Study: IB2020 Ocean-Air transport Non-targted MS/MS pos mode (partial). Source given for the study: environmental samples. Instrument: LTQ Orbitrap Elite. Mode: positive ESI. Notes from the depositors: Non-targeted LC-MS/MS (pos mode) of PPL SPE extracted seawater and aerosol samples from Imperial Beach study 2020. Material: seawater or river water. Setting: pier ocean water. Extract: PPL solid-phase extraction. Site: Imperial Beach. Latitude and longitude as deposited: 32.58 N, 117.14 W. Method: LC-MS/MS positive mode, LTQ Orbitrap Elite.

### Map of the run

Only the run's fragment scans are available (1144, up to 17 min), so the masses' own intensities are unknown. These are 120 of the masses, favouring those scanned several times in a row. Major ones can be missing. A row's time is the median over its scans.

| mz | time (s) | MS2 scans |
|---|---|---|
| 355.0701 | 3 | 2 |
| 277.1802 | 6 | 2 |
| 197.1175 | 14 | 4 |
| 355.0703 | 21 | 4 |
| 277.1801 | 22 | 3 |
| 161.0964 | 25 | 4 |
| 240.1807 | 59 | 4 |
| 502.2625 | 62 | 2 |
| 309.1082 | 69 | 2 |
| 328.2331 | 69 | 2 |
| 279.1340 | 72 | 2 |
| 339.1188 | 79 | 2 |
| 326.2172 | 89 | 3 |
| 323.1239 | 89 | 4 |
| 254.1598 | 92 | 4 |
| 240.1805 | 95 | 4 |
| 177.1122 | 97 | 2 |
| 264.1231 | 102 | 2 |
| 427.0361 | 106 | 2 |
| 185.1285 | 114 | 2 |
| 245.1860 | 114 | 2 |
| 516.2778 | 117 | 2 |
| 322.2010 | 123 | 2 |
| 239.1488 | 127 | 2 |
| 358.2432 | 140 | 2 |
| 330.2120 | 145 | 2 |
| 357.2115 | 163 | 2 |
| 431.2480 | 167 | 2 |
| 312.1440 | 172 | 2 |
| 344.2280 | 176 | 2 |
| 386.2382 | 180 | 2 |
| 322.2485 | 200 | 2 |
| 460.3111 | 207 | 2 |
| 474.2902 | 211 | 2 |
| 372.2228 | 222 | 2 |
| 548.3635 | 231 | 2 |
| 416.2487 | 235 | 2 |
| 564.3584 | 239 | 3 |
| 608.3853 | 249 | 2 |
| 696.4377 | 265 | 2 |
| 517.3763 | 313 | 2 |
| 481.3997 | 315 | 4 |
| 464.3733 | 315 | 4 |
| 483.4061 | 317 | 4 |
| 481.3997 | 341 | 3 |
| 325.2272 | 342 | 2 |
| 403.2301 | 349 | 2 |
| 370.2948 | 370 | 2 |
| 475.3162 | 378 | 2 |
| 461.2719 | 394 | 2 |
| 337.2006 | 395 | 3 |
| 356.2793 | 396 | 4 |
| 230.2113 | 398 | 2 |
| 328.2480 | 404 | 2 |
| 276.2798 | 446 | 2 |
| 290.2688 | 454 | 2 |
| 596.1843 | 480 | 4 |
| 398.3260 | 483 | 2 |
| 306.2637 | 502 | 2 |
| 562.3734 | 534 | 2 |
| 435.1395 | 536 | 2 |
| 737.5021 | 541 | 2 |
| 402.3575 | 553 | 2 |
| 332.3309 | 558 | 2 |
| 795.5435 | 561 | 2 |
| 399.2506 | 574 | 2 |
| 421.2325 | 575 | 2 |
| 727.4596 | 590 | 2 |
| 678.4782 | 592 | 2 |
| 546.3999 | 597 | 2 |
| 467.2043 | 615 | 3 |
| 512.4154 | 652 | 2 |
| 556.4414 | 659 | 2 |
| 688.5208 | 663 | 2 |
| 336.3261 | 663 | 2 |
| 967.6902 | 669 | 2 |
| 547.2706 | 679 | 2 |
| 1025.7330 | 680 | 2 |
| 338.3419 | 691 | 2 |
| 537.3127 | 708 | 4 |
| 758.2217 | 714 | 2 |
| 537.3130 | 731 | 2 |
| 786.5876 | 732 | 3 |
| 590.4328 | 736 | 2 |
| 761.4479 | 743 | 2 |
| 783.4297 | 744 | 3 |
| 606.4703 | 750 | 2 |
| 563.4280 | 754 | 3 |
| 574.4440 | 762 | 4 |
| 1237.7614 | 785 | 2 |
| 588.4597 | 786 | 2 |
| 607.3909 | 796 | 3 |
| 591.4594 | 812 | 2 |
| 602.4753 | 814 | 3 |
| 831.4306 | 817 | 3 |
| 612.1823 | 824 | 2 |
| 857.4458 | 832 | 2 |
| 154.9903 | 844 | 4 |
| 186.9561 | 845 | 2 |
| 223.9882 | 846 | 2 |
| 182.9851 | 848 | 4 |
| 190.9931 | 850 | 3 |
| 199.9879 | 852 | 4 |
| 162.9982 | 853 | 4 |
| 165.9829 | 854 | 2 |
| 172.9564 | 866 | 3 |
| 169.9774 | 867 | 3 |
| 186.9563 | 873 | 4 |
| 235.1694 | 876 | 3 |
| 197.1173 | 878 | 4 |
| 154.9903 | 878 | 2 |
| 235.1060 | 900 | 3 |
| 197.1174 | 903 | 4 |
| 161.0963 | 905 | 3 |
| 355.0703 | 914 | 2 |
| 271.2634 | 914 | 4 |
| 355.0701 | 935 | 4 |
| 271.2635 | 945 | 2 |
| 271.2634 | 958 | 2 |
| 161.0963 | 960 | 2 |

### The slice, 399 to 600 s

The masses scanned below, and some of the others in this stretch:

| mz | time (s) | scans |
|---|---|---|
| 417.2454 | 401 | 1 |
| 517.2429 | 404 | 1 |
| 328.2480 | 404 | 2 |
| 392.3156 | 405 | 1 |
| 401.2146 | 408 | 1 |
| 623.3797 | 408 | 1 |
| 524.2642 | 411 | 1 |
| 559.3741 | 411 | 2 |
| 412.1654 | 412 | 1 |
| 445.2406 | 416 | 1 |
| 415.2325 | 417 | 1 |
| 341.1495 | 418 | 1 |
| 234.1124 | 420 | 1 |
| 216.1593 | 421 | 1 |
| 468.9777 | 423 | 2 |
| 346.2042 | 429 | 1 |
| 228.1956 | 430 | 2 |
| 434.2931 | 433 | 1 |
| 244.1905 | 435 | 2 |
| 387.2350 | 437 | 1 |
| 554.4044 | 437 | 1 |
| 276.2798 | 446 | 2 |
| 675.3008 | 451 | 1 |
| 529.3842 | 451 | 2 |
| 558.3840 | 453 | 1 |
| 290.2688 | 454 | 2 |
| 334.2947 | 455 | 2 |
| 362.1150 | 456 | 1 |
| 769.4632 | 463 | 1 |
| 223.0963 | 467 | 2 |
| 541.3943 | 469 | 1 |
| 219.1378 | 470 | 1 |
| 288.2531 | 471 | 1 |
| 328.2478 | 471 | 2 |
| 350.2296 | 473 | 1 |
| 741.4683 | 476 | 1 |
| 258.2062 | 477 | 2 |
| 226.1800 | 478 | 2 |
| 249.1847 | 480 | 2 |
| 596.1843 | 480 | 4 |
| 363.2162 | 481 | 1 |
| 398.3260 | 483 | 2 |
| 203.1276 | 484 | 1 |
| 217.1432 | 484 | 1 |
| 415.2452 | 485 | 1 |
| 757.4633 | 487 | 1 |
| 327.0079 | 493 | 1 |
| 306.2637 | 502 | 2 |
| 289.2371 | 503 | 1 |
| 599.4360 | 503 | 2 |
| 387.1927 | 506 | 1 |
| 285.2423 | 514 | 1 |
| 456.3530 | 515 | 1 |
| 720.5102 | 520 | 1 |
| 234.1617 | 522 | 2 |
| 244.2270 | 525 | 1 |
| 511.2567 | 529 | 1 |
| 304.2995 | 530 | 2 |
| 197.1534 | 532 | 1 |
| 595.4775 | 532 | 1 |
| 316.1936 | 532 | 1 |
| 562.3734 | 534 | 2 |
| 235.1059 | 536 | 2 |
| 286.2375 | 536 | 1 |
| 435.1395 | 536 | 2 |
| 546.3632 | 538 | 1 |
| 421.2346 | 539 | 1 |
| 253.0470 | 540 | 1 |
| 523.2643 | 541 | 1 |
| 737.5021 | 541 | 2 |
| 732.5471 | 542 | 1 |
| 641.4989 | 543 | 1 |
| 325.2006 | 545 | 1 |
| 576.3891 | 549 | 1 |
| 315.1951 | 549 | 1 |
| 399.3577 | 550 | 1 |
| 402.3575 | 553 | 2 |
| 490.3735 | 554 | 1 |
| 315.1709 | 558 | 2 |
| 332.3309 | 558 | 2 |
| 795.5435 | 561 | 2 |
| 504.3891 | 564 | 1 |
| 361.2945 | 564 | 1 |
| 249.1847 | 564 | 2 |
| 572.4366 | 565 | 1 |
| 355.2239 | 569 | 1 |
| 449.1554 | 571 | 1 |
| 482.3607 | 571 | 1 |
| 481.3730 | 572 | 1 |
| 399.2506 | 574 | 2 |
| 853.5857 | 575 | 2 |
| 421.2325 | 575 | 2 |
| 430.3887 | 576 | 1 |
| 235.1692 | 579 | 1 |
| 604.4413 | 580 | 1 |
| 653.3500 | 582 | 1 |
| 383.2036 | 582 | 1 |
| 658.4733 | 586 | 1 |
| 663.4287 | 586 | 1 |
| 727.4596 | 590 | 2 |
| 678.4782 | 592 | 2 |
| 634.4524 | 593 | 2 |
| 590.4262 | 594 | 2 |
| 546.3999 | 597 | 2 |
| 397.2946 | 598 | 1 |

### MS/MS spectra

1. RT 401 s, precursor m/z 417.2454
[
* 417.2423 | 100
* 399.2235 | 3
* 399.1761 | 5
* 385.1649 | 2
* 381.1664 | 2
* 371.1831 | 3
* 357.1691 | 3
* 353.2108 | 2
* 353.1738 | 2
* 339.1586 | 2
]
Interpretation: Ion formula probably C19H38NaO8+. A better scan would help confirm this.

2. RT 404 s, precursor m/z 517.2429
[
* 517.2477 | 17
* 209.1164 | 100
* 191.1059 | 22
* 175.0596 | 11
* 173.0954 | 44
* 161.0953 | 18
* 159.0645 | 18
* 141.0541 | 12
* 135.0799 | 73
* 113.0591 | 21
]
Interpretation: Ion formula probably C28H37O9+.
Assigned peaks:
- 113.0591 = C6H9O2+
- 135.0799 = C9H11O+
- 141.0541 = C7H9O3+
- 159.0645 = C7H11O4+
- 161.0953 = C11H13O+
- 173.0954 = C12H13O+
- 175.0596 = C7H11O5+
- 191.1059 = C12H15O2+
- 209.1164 = C12H17O3+

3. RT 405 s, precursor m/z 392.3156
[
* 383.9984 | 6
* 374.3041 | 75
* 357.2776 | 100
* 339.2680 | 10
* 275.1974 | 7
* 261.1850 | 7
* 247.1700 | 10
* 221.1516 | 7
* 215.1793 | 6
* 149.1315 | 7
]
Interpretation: C24H42NO3+; most likely C24H41NO3 as [M+H]+. No structure assigned. Class: Steroids and steroid derivatives.
Candidates for C24H41NO3 [M+H]+, with the chance of each:
- CC(CCC(=O)O)C1CCC2C3C(O)CC4CC(N)CCC4(C)C3CCC12C, p=11%
- CC(CCC(=O)O)C1CCC2C3CCC4CC(N)CCC4(C)C3CC(O)C12C, p=8%
- not listed, p=81%
Assigned peaks:
- 149.1315 = C11H17+
- 215.1793 = C16H23+
- 357.2776 = C24H37O2+ (H2O + NH3 lost)
- 374.3041 = C24H40NO2+ (H2O lost)

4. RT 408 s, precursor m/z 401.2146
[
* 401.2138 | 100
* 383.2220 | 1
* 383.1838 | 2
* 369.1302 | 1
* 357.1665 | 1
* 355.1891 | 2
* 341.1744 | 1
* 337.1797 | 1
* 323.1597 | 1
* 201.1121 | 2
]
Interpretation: Ion formula C18H34NaO8+; adduct and structure open. Another ion of the same compound would help confirm this.

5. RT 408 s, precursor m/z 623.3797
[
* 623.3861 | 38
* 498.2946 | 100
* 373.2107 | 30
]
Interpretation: C35H51N4O6+; most likely C35H50N4O6 as [M+H]+. No structure assigned. Class: Tetrapyrroles and derivatives. A better scan would help confirm this.
Assigned peaks:
- 373.2107 = C21H29N2O4+
- 498.2946 = C28H40N3O5+

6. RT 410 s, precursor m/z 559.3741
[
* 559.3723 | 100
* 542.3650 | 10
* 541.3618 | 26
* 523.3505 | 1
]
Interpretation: Ion formula probably C32H51N2O6+.
Candidates for C32H50N2O6 [M+H]+, with the chance of each:
- CC1CC(C)CC(C)C(O)C(C#N)=CC=CCC(C2CCCC2C(=O)N2CCOCC2)OC(=O)CC(O)C(C)C1, p=12%
- CC1(C)CC(C(CC(=O)O)NC(=O)CON=C2C=C3CCC4C(CCC5(C)C4CCC5(C)O)C3(C)CC2)CCO1, p=4%
- not listed, p=84%
Assigned peaks:
- 523.3505 = C32H47N2O4+ (2 H2O lost)
- 541.3618 = C32H49N2O5+ (H2O lost)
- 559.3723 = C32H51N2O6+ precursor

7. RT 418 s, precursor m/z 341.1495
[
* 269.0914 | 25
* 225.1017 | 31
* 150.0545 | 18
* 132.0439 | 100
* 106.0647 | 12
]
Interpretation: Ion formula C19H21N2O4+; adduct and structure open.
Assigned peaks:
- 106.0647 = C7H8N+
- 132.0439 = C8H6NO+
- 150.0545 = C8H8NO2+
- 225.1017 = C14H13N2O+
- 269.0914 = C15H13N2O3+ (C4H8O lost)

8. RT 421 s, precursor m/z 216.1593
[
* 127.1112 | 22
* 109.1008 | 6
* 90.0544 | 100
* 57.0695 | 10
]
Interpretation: C11H22NO3+; most likely C11H21NO3 as [M+H]+. No structure assigned. Class: Carboxylic acids and derivatives.
Assigned peaks:
- 57.0695 = C4H9+
- 90.0544 = C3H8NO2+
- 109.1008 = C8H13+
- 127.1112 = C8H15O+ (C3H7NO2 lost)

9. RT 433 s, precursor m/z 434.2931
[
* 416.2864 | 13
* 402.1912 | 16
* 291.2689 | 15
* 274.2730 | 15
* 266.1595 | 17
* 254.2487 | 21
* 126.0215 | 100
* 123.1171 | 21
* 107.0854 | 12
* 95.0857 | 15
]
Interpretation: Ion formula C22H44NO5S+; adduct and structure open.
Assigned peaks:
- 95.0857 = C7H11+
- 107.0854 = C8H11+
- 123.1171 = C9H15+
- 126.0215 = C2H8NO3S+
- 274.2730 = C16H36NO2+

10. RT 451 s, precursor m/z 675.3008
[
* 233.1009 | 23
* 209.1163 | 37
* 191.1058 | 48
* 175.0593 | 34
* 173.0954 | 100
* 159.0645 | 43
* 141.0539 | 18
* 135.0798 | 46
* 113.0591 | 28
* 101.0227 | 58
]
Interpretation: Ion formula probably C35H47O13+.
Assigned peaks:
- 101.0227 = C4H5O3+
- 113.0591 = C6H9O2+
- 135.0798 = C9H11O+
- 141.0539 = C7H9O3+
- 159.0645 = C7H11O4+
- 173.0954 = C12H13O+
- 175.0593 = C7H11O5+
- 191.1058 = C12H15O2+
- 209.1163 = C12H17O3+
- 233.1009 = C10H17O6+

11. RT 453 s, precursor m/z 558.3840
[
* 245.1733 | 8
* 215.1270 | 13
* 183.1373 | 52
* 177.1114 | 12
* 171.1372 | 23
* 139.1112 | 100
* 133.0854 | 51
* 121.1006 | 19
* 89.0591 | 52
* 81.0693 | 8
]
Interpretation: C26H56NO11+; most likely C26H52O11 as [M+NH4]+. No structure assigned. Class: Fatty Acyls.
Candidates for C26H52O11 [M+NH4]+, with the chance of each:
- COC(=O)CCCCCCCCOCCOCCOCCOCCOCCOCCOCCOCCO (in silico), p=14%
- not listed, p=86%
Assigned peaks:
- 81.0693 = C6H9+
- 89.0591 = C4H9O2+
- 121.1006 = C9H13+
- 133.0854 = C6H13O3+
- 139.1112 = C9H15O+
- 171.1372 = C10H19O2+
- 177.1114 = C8H17O4+
- 183.1373 = C11H19O2+
- 215.1270 = C11H19O4+
- 245.1733 = C13H25O4+

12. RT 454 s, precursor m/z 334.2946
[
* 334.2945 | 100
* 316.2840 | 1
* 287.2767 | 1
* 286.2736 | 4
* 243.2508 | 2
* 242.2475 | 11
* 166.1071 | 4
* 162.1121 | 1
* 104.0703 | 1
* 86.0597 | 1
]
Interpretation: C18H40NO4+; most likely C18H39NO4 as [M+H]+. No structure assigned. Class: Organonitrogen compounds.
Candidates for C18H39NO4 [M+H]+, with the chance of each:
- CCCCCCCCCCCC[N+]([O-])(CCO)CCOCCO (in silico), p=12%
- 3-[2,3-dihydroxypropyl(dodecyl)amino]propane-1,2-diol, CCCCCCCCCCCCN(CC(O)CO)CC(O)CO, p=11%
- not listed, p=77%
Assigned peaks:
- 86.0597 = C4H8NO+
- 104.0703 = C4H10NO2+
- 162.1121 = C7H16NO3+
- 166.1071 = C6H16NO4+
- 242.2475 = C15H32NO+ (C3H8O3 lost)
- 286.2736 = C17H36NO2+ (CH4O2 lost)
- 316.2840 = C18H38NO3+ (H2O lost)
- 334.2945 = C18H40NO4+ precursor

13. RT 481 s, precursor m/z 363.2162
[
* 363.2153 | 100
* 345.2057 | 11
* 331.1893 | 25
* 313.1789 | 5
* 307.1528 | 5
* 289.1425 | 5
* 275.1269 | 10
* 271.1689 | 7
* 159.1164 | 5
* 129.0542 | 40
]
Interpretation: C21H31O5+; most likely C21H30O5 as [M+H]+. No structure assigned.
Assigned peaks:
- 129.0542 = C6H9O3+
- 159.1164 = C12H15+
- 271.1689 = C18H23O2+ (C3H8O3 lost)
- 275.1269 = C16H19O4+ (C5H12O lost)
- 289.1425 = C17H21O4+ (C4H10O lost)
- 307.1528 = C17H23O5+ (C4H8 lost)
- 313.1789 = C20H25O3+
- 331.1893 = C20H27O4+ (CH4O lost)
- 345.2057 = C21H29O4+ (H2O lost)
- 363.2153 = C21H31O5+ precursor

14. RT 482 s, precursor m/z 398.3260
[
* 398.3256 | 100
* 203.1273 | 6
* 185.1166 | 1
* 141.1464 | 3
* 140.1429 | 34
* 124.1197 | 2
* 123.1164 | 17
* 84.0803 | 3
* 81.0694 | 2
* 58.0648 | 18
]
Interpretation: Ion formula C23H44NO4+; adduct and structure open. Class: Fatty Acyls.
Assigned peaks:
- 58.0648 = C3H8N+
- 81.0694 = C6H9+
- 84.0803 = C5H10N+
- 123.1164 = C9H15+
- 140.1429 = C9H18N+
- 185.1166 = C10H17O3+
- 203.1273 = C10H19O4+
- 398.3256 = C23H44NO4+ precursor

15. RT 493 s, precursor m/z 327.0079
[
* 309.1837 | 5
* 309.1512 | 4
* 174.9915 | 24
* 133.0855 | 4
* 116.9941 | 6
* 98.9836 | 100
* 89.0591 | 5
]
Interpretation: Ion formula C9H19Cl3O4P+; adduct and structure open. Class: Organic phosphoric acids and derivatives.
Candidates for C9H18Cl3O4P [M+H]+, with the chance of each:
- Tris(1-chloro-2-propyl)phosphate, CC(CCl)OP(=O)(OC(C)CCl)OC(C)CCl, p=28%
- bis(1-chloropropan-2-yl) 2-chloropropyl phosphate, CC(Cl)COP(=O)(OC(C)CCl)OC(C)CCl, p=5%
- Tris(2-chloropropyl) phosphate, CC(Cl)COP(=O)(OCC(C)Cl)OCC(C)Cl, p=4%
- not listed, p=63%

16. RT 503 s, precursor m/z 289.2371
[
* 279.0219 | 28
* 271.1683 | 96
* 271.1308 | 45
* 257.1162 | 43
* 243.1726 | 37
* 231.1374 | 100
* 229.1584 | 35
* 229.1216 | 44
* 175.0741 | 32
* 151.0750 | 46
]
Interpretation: Ion formula probably C16H33O4+. Another ion of the same compound would help confirm this.

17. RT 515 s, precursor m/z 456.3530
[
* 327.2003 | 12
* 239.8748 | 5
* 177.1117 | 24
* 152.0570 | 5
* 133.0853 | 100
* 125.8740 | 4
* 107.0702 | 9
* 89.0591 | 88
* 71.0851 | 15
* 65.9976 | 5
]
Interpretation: C22H50NO8+; most likely C22H46O8 as [M+NH4]+. No structure assigned. Class: Organooxygen compounds.
Candidates for C22H46O8 [M+NH4]+, with the chance of each:
- CCCCCCCCOCCOCCOCCOCCOCCOCCOCCO, p=47%
- CCCCC(CC)COCCOCCOCCOCCOCCOCCOCCO, p=9%
- not listed, p=44%
Assigned peaks:
- 71.0851 = C5H11+
- 89.0591 = C4H9O2+
- 107.0702 = C4H11O3+
- 133.0853 = C6H13O3+
- 177.1117 = C8H17O4+
- 327.2003 = C14H31O8+

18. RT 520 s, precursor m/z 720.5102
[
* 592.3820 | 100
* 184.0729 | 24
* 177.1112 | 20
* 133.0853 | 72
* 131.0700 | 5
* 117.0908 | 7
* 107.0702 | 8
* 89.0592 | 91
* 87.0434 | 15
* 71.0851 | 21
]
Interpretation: Low-mass fragments fit 133.0853 C6H13O3+, 131.0700 C6H11O3+, 117.0908 C6H13O2+, 107.0702 C4H11O3+, 89.0592 C4H9O2+, 87.0434 C4H7O2+, 71.0851 C5H11+. Possible markers: 133.0853 (polyethylene glycol unit), 89.0592 (polyethylene glycol unit). No confident formula. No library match.

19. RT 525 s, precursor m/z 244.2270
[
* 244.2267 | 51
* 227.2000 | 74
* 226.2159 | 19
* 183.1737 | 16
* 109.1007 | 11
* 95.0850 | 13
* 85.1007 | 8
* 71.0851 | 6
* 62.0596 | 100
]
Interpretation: [M+H]+, C14H29NO2, CCCCCCCCCCCC(=O)NCCO, N-lauroylethanolamine [level 2] Chain isomers are possible. Class: Organic nitrogen compounds > Organonitrogen compounds.
Assigned peaks:
- 62.0596 = C2H8NO+
- 71.0851 = C5H11+
- 85.1007 = C6H13+
- 95.0850 = C7H11+
- 109.1007 = C8H13+
- 183.1737 = C12H23O+ (C2H7NO lost)
- 226.2159 = C14H28NO+ (H2O lost)
- 227.2000 = C14H27O2+ (NH3 lost)
- 244.2267 = C14H30NO2+ precursor

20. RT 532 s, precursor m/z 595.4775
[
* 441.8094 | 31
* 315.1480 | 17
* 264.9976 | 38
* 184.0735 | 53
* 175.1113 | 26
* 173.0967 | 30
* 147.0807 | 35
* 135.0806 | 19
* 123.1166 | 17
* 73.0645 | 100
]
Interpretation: Low-mass fragments fit 123.1166 C9H15+, 73.0645 C4H9O+. No confident formula. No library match.

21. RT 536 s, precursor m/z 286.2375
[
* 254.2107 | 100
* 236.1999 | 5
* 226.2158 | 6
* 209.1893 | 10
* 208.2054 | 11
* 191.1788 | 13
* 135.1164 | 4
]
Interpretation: C16H32NO3+; most likely C16H31NO3 as [M+H]+. No structure assigned.
Assigned peaks:
- 135.1164 = C10H15+
- 191.1788 = C14H23+
- 208.2054 = C14H26N+ (C2H6O3 lost)
- 209.1893 = C14H25O+ (C2H7NO2 lost)
- 226.2158 = C14H28NO+ (C2H4O2 lost)
- 236.1999 = C15H26NO+
- 254.2107 = C15H28NO2+ (CH4O lost)

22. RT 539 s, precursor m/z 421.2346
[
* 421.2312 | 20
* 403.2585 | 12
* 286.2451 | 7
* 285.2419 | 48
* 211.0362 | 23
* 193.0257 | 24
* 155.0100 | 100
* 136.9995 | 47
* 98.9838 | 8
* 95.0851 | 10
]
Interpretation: Probably LPG 14:0, C20H41O9P, as [M+H-2H2O]+.
Assigned peaks:
- 95.0851 = C7H11+
- 98.9838 = H4O4P+
- 136.9995 = C3H6O4P+
- 155.0100 = C3H8O5P+
- 193.0257 = C6H10O5P+
- 211.0362 = C6H12O6P+
- 285.2419 = C17H33O3+
- 421.2312 = C20H38O7P+ precursor

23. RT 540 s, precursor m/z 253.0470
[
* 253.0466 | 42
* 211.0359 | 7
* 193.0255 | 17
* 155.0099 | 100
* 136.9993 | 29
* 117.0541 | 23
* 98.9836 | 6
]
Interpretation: Mass differences fit C2H4O2 to 193.0255. Ranked ion formulas (unconfirmed): C8H14O7P+, score 0.61; C13H10NaO4+, score 0.25; C10H14KO5+, score 0.10. If right, neutral C8H13O7P, [M+H]+. Under C8H14O7P+: peaks explained: 211.0359 C6H12O6P+, 193.0255 C6H10O5P+, 155.0099 C3H8O5P+, 136.9993 C3H6O4P+, 117.0541 C5H9O3+, 98.9836 H4O4P+. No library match.

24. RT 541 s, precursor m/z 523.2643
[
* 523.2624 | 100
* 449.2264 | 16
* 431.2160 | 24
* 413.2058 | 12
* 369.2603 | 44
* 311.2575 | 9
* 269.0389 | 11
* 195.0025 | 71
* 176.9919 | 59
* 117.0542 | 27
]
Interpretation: Tentatively the lipid LPG 16:0;O (C22H45O10P, [M+Na]+).
Assigned peaks:
- 117.0542 = C5H9O3+
- 176.9919 = C3H7NaO5P+
- 195.0025 = C3H9NaO6P+
- 269.0389 = C6H15NaO8P+
- 311.2575 = C19H35O3+
- 369.2603 = C19H38NaO5+
- 431.2160 = C19H37NaO7P+ (C3H8O3 lost)
- 449.2264 = C19H39NaO8P+ (C3H6O2 lost)
- 523.2624 = C22H45NaO10P+ precursor

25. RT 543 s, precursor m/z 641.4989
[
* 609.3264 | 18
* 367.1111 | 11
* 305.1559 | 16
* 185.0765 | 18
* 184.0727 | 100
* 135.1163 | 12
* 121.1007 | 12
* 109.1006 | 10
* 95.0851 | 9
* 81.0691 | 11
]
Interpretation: Low-mass fragments fit 135.1163 C10H15+, 121.1007 C9H13+, 109.1006 C8H13+, 95.0851 C7H11+, 81.0691 C6H9+. No confident formula. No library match.

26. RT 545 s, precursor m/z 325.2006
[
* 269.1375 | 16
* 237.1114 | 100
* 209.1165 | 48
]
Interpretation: C18H29O5+; most likely C18H28O5 as [M+H]+. No structure assigned.
Assigned peaks:
- 209.1165 = C12H17O3+
- 237.1114 = C13H17O4+ (C5H12O lost)
- 269.1375 = C14H21O5+ (C4H8 lost)

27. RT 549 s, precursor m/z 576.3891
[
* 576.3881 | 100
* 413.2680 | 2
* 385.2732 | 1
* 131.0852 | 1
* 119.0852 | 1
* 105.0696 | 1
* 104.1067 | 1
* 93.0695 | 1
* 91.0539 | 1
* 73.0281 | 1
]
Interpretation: Ion formula probably C33H54NO7+.
Assigned peaks:
- 73.0281 = C3H5O2+
- 91.0539 = C7H7+
- 93.0695 = C7H9+
- 104.1067 = C5H14NO+
- 105.0696 = C8H9+
- 119.0852 = C9H11+
- 131.0852 = C10H11+
- 385.2732 = C25H37O3+
- 413.2680 = C26H37O4+
- 576.3881 = C33H54NO7+ precursor

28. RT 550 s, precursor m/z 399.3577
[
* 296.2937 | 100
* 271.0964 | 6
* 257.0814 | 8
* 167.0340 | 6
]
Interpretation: Likely pendecamaine, CCCCCCCCCCCCCCCC(=O)NCCC[N+](C)(C)CC(=O)[O-] or a close isomer (C23H46N2O3, [M+H]+). Class: Carboxylic acids and derivatives.
Assigned peaks:
- 296.2937 = C19H38NO+

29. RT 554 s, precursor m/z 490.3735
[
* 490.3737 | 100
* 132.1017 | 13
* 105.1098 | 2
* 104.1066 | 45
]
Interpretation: Likely LDGCC 16:0, CCCCCCCCCCCCCCCC(=O)OCC(O)COC(OCC[N+](C)(C)C)C(=O)[O-] or a close isomer (C26H51NO7, [M+H]+).
Assigned peaks:
- 104.1066 = C5H14NO+
- 132.1017 = C6H14NO2+
- 490.3737 = C26H52NO7+ precursor

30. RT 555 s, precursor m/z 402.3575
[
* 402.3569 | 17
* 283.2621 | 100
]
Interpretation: Ion formula probably C23H48NO4+.
Assigned peaks:
- 283.2621 = C18H35O2+
- 402.3569 = C23H48NO4+ precursor

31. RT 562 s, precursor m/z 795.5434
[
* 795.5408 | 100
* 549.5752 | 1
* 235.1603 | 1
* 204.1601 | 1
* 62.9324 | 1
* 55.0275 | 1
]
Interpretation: Ion formula C39H80NaO14+; adduct and structure open. Another ion of the same compound would help confirm this.

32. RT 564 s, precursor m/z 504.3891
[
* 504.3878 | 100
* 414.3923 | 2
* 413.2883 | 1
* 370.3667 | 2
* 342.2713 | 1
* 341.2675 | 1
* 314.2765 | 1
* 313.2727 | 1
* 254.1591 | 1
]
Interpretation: Ion formula probably C27H54NO7+.
Assigned peaks:
- 254.1591 = C10H24NO6+
- 313.2727 = C19H37O3+
- 341.2675 = C20H37O4+
- 370.3667 = C23H48NO2+
- 414.3923 = C25H52NO3+ (C2H2O4 lost)
- 504.3878 = C27H54NO7+ precursor

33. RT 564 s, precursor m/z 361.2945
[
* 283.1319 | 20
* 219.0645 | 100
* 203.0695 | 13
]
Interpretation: Ion formula probably C20H41O5+. Another ion of the same compound would help confirm this. Much of the strong signal is not assigned to this ion.

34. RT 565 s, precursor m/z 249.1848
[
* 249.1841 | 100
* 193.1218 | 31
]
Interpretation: [M+H]+ of C16H24O2, probably 3',5'-Bis(tert-butyl)-4'-hydroxyacetophenone, CC(=O)c1cc(C(C)(C)C)c(O)c(C(C)(C)C)c1.
Candidates for C16H24O2 [M+H]+, with the chance of each:
- 3',5'-Bis(tert-butyl)-4'-hydroxyacetophenone, CC(=O)c1cc(C(C)(C)C)c(O)c(C(C)(C)C)c1, p=74%
- 1-(3,5-ditert-butyl-2-hydroxyphenyl)ethanone, CC(=O)c1cc(C(C)(C)C)cc(C(C)(C)C)c1O, p=3%
- 7-tert-butyl-2,2,8-trimethyl-3,4-dihydrochromen-6-ol, Cc1c2c(cc(O)c1C(C)(C)C)CCC(C)(C)O2, p=3%
- not listed, p=20%
Assigned peaks:
- 193.1218 = C12H17O2+ from *c1cc(C(C)=O)cc(C(C)(C)C)c1O
- 249.1841 = C16H25O2+ precursor

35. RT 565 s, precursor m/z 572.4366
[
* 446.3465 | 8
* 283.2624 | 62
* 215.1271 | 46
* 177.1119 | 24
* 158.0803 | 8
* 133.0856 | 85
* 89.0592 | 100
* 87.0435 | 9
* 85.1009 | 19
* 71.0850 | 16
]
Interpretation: C28H62NO10+; most likely C28H58O10 as [M+NH4]+. No structure assigned. Class: Organooxygen compounds.
Candidates for C28H58O10 [M+NH4]+, with the chance of each:
- CCCCCCCCCCOCCOCCOCCOCCOCCOCCOCCOCCOCCO, p=49%
- CC(C)CCCCCCCOCCOCCOCCOCCOCCOCCOCCOCCOCCO, p=4%
- not listed, p=47%
Assigned peaks:
- 71.0850 = C5H11+
- 85.1009 = C6H13+
- 87.0435 = C4H7O2+
- 89.0592 = C4H9O2+
- 133.0856 = C6H13O3+
- 158.0803 = C7H12NO3+
- 177.1119 = C8H17O4+
- 215.1271 = C11H19O4+
- 283.2624 = C18H35O2+

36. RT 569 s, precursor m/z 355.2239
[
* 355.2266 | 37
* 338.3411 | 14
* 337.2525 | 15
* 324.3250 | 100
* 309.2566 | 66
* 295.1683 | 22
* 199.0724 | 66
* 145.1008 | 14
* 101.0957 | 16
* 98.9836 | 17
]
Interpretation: Ion formula probably C23H31O3+.

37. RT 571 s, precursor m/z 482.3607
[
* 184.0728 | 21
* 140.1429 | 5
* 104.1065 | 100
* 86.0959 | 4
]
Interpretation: Probably LPC O-16:0, C24H52NO6P, as [M+H]+.
Assigned peaks:
- 86.0959 = C5H12N+
- 104.1065 = C5H14NO+
- 140.1429 = C9H18N+
- 184.0728 = C5H15NO4P+

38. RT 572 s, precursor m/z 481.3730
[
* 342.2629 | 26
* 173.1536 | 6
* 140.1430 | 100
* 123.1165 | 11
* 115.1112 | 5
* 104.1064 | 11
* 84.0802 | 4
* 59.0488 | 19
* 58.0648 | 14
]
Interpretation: Ion formula probably C25H53O8+. A better scan would help confirm this.

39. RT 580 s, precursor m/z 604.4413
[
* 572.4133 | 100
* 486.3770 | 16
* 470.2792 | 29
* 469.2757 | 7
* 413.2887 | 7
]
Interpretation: Mass differences fit CH4O to 572.4133. Ranked ion formulas (unconfirmed): C32H62NO9+, score 0.54. Under C32H62NO9+: fragment formulas: 572.4133 C31H58NO8+, 486.3770 C27H52NO6+, 413.2887 C23H41O6+. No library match.

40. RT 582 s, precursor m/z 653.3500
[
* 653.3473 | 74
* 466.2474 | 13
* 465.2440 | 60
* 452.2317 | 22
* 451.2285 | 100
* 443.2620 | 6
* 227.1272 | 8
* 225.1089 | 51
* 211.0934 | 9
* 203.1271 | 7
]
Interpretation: C32H54NaO12+; most likely C32H54O12 as [M+Na]+. No structure assigned.
Assigned peaks:
- 203.1271 = C10H19O4+
- 211.0934 = C9H16NaO4+
- 225.1089 = C10H18NaO4+
- 227.1272 = C12H19O4+
- 443.2620 = C23H39O8+
- 451.2285 = C22H36NaO8+
- 465.2440 = C23H38NaO8+
- 653.3473 = C32H54NaO12+ precursor

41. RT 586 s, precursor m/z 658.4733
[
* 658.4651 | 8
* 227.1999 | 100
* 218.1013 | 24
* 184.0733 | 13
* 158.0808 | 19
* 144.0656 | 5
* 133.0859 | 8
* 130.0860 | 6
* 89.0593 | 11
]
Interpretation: Ion formula C32H68NO12+; adduct and structure open.
Assigned peaks:
- 89.0593 = C4H9O2+
- 133.0859 = C6H13O3+
- 158.0808 = C7H12NO3+
- 218.1013 = C9H16NO5+
- 227.1999 = C14H27O2+
- 658.4651 = C32H68NO12+ precursor

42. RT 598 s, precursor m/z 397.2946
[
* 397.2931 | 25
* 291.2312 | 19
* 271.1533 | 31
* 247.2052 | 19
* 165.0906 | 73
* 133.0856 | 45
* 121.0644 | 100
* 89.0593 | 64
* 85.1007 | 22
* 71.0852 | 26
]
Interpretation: Ion formula C23H41O5+; adduct and structure open.
Assigned peaks:
- 71.0852 = C5H11+
- 85.1007 = C6H13+
- 121.0644 = C8H9O+
- 165.0906 = C10H13O2+
- 247.2052 = C17H27O+
- 271.1533 = C14H23O5+
- 291.2312 = C19H31O2+
- 397.2931 = C23H41O5+ precursor

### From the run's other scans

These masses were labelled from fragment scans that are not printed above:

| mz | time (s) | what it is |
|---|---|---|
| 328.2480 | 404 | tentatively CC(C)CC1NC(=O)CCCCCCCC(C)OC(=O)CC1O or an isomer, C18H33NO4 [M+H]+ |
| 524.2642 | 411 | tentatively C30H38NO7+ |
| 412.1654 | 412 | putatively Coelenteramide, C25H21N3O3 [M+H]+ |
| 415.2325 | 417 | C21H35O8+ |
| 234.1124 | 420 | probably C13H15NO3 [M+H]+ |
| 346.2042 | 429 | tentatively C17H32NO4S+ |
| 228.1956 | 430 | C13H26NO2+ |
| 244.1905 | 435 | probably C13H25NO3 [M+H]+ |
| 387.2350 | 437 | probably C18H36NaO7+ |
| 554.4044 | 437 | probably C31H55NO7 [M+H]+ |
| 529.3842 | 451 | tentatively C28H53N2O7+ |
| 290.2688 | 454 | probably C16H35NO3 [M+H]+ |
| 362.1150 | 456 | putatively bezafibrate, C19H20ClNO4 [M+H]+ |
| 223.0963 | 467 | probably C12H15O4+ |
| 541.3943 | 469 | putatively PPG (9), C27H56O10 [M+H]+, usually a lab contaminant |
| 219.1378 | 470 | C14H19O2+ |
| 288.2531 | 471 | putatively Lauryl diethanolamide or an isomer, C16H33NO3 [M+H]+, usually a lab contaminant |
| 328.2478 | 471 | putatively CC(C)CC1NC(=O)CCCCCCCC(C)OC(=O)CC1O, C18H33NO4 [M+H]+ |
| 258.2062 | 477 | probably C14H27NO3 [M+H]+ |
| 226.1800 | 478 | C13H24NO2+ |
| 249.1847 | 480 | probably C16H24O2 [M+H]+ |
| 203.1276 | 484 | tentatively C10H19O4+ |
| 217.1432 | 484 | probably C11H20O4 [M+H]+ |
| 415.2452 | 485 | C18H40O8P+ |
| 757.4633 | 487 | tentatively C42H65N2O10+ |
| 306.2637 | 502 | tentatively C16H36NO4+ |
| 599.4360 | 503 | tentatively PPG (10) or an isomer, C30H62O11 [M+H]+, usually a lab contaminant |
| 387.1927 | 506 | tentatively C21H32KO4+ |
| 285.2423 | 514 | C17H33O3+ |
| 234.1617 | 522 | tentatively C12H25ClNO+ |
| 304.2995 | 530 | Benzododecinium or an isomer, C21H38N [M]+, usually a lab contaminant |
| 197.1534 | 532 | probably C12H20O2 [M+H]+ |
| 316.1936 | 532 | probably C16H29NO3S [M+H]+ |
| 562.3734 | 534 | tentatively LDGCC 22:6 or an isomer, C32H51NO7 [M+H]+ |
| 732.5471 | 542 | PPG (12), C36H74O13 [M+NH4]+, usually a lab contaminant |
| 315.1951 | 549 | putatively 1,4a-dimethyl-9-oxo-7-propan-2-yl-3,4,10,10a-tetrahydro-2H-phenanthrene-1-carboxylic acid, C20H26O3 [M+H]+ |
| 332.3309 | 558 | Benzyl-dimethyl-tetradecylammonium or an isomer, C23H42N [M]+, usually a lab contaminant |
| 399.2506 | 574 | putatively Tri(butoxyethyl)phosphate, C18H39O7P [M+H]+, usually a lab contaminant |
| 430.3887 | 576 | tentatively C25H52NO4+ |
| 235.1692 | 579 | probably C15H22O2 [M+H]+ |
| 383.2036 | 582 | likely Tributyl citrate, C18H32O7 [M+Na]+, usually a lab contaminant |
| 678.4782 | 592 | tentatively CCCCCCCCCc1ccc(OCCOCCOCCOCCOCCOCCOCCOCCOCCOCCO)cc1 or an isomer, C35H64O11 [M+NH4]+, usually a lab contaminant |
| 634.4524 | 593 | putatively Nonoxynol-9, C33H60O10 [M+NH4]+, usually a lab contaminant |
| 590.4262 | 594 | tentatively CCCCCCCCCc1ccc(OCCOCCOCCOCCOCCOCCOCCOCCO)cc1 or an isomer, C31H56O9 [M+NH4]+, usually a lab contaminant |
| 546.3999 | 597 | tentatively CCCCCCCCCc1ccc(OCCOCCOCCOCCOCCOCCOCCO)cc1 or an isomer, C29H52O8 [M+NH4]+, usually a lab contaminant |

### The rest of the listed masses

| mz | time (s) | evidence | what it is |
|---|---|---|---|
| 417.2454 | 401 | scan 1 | tentatively C19H38NaO8+ |
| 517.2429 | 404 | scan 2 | tentatively C28H37O9+ |
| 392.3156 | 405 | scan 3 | probably C24H41NO3 [M+H]+ |
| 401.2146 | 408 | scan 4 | probably C18H34NaO8+ |
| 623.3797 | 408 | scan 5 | probably C35H50N4O6 [M+H]+ |
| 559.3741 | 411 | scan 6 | tentatively C32H51N2O6+ |
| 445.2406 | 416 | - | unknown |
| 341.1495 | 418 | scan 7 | C19H21N2O4+ |
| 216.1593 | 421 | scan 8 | probably C11H21NO3 [M+H]+ |
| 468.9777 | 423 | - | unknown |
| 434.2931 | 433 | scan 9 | C22H44NO5S+ |
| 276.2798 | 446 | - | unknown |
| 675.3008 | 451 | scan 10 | tentatively C35H47O13+ |
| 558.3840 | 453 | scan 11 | probably C26H52O11 [M+NH4]+ |
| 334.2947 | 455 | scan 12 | probably C18H39NO4 [M+H]+ |
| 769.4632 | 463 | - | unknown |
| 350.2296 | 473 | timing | probably [M+Na]+ of the molecule that gives 328.2478 (putatively CC(C)CC1NC(=O)CCCCCCCC(C)OC(=O)CC1O) |
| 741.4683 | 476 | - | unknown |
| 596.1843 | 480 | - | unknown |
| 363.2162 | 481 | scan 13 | probably C21H30O5 [M+H]+ |
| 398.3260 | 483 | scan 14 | C23H44NO4+ |
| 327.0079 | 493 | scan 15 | C9H19Cl3O4P+ |
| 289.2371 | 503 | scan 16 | tentatively C16H33O4+ |
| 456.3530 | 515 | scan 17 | probably C22H46O8 [M+NH4]+ |
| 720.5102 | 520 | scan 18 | unknown |
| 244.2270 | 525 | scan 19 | putatively N-lauroylethanolamine or an isomer, C14H29NO2 [M+H]+ |
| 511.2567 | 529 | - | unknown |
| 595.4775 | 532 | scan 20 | unknown |
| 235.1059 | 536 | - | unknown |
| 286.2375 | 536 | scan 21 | probably C16H31NO3 [M+H]+ |
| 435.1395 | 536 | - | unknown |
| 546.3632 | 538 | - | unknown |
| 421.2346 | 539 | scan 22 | likely LPG 14:0, C20H41O9P [M+H-2H2O]+ |
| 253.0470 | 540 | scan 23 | unknown |
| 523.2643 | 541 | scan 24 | tentatively LPG 16:0;O, C22H45O10P [M+Na]+ |
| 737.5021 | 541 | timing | probably [M+Na]+ of the molecule that gives 732.5471 (PPG (12)), usually a lab contaminant |
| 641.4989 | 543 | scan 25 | unknown |
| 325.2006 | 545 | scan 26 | probably C18H28O5 [M+H]+ |
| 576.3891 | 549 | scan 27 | tentatively C33H54NO7+ |
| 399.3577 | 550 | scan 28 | likely pendecamaine or an isomer, C23H46N2O3 [M+H]+, usually a lab contaminant |
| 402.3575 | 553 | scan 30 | tentatively C23H48NO4+ |
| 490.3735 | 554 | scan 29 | likely LDGCC 16:0 or an isomer, C26H51NO7 [M+H]+ |
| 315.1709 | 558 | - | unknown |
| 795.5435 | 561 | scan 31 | probably C39H80NaO14+ |
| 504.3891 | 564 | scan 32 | tentatively C27H54NO7+ |
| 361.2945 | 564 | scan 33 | tentatively C20H41O5+ (the spectrum may be mixed) |
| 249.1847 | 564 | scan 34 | likely 3',5'-Bis(tert-butyl)-4'-hydroxyacetophenone, C16H24O2 [M+H]+, usually a lab contaminant |
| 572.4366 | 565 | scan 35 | probably C28H58O10 [M+NH4]+ |
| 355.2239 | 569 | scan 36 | tentatively C23H31O3+ |
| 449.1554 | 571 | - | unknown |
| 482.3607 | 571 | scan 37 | likely LPC O-16:0, C24H52NO6P [M+H]+ |
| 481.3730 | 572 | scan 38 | tentatively C25H53O8+ |
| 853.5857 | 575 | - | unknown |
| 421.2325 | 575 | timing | probably [M+Na]+ of the molecule that gives 399.2506 (putatively Tri(butoxyethyl)phosphate), usually a lab contaminant |
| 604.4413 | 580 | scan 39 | unknown |
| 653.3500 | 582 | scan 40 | probably C32H54O12 [M+Na]+ |
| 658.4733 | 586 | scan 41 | C32H68NO12+ |
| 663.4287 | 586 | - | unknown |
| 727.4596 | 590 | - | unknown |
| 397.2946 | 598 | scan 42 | C23H41O5+ |

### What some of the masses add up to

- At 471 s, 2 masses probably come from one molecule, putatively CC(C)CC1NC(=O)CCCCCCCC(C)OC(=O)CC1O (C18H33NO4): 328.2478 [M+H]+ and 350.2296 [M+Na]+.
- At 542 s, 2 masses probably come from one molecule, PPG (12) (C36H74O13), usually a lab contaminant: 732.5471 [M+NH4]+ and 737.5021 [M+Na]+.
- At 574 s, 2 masses probably come from one molecule, putatively Tri(butoxyethyl)phosphate (C18H39O7P), usually a lab contaminant: 399.2506 [M+H]+ and 421.2325 [M+Na]+.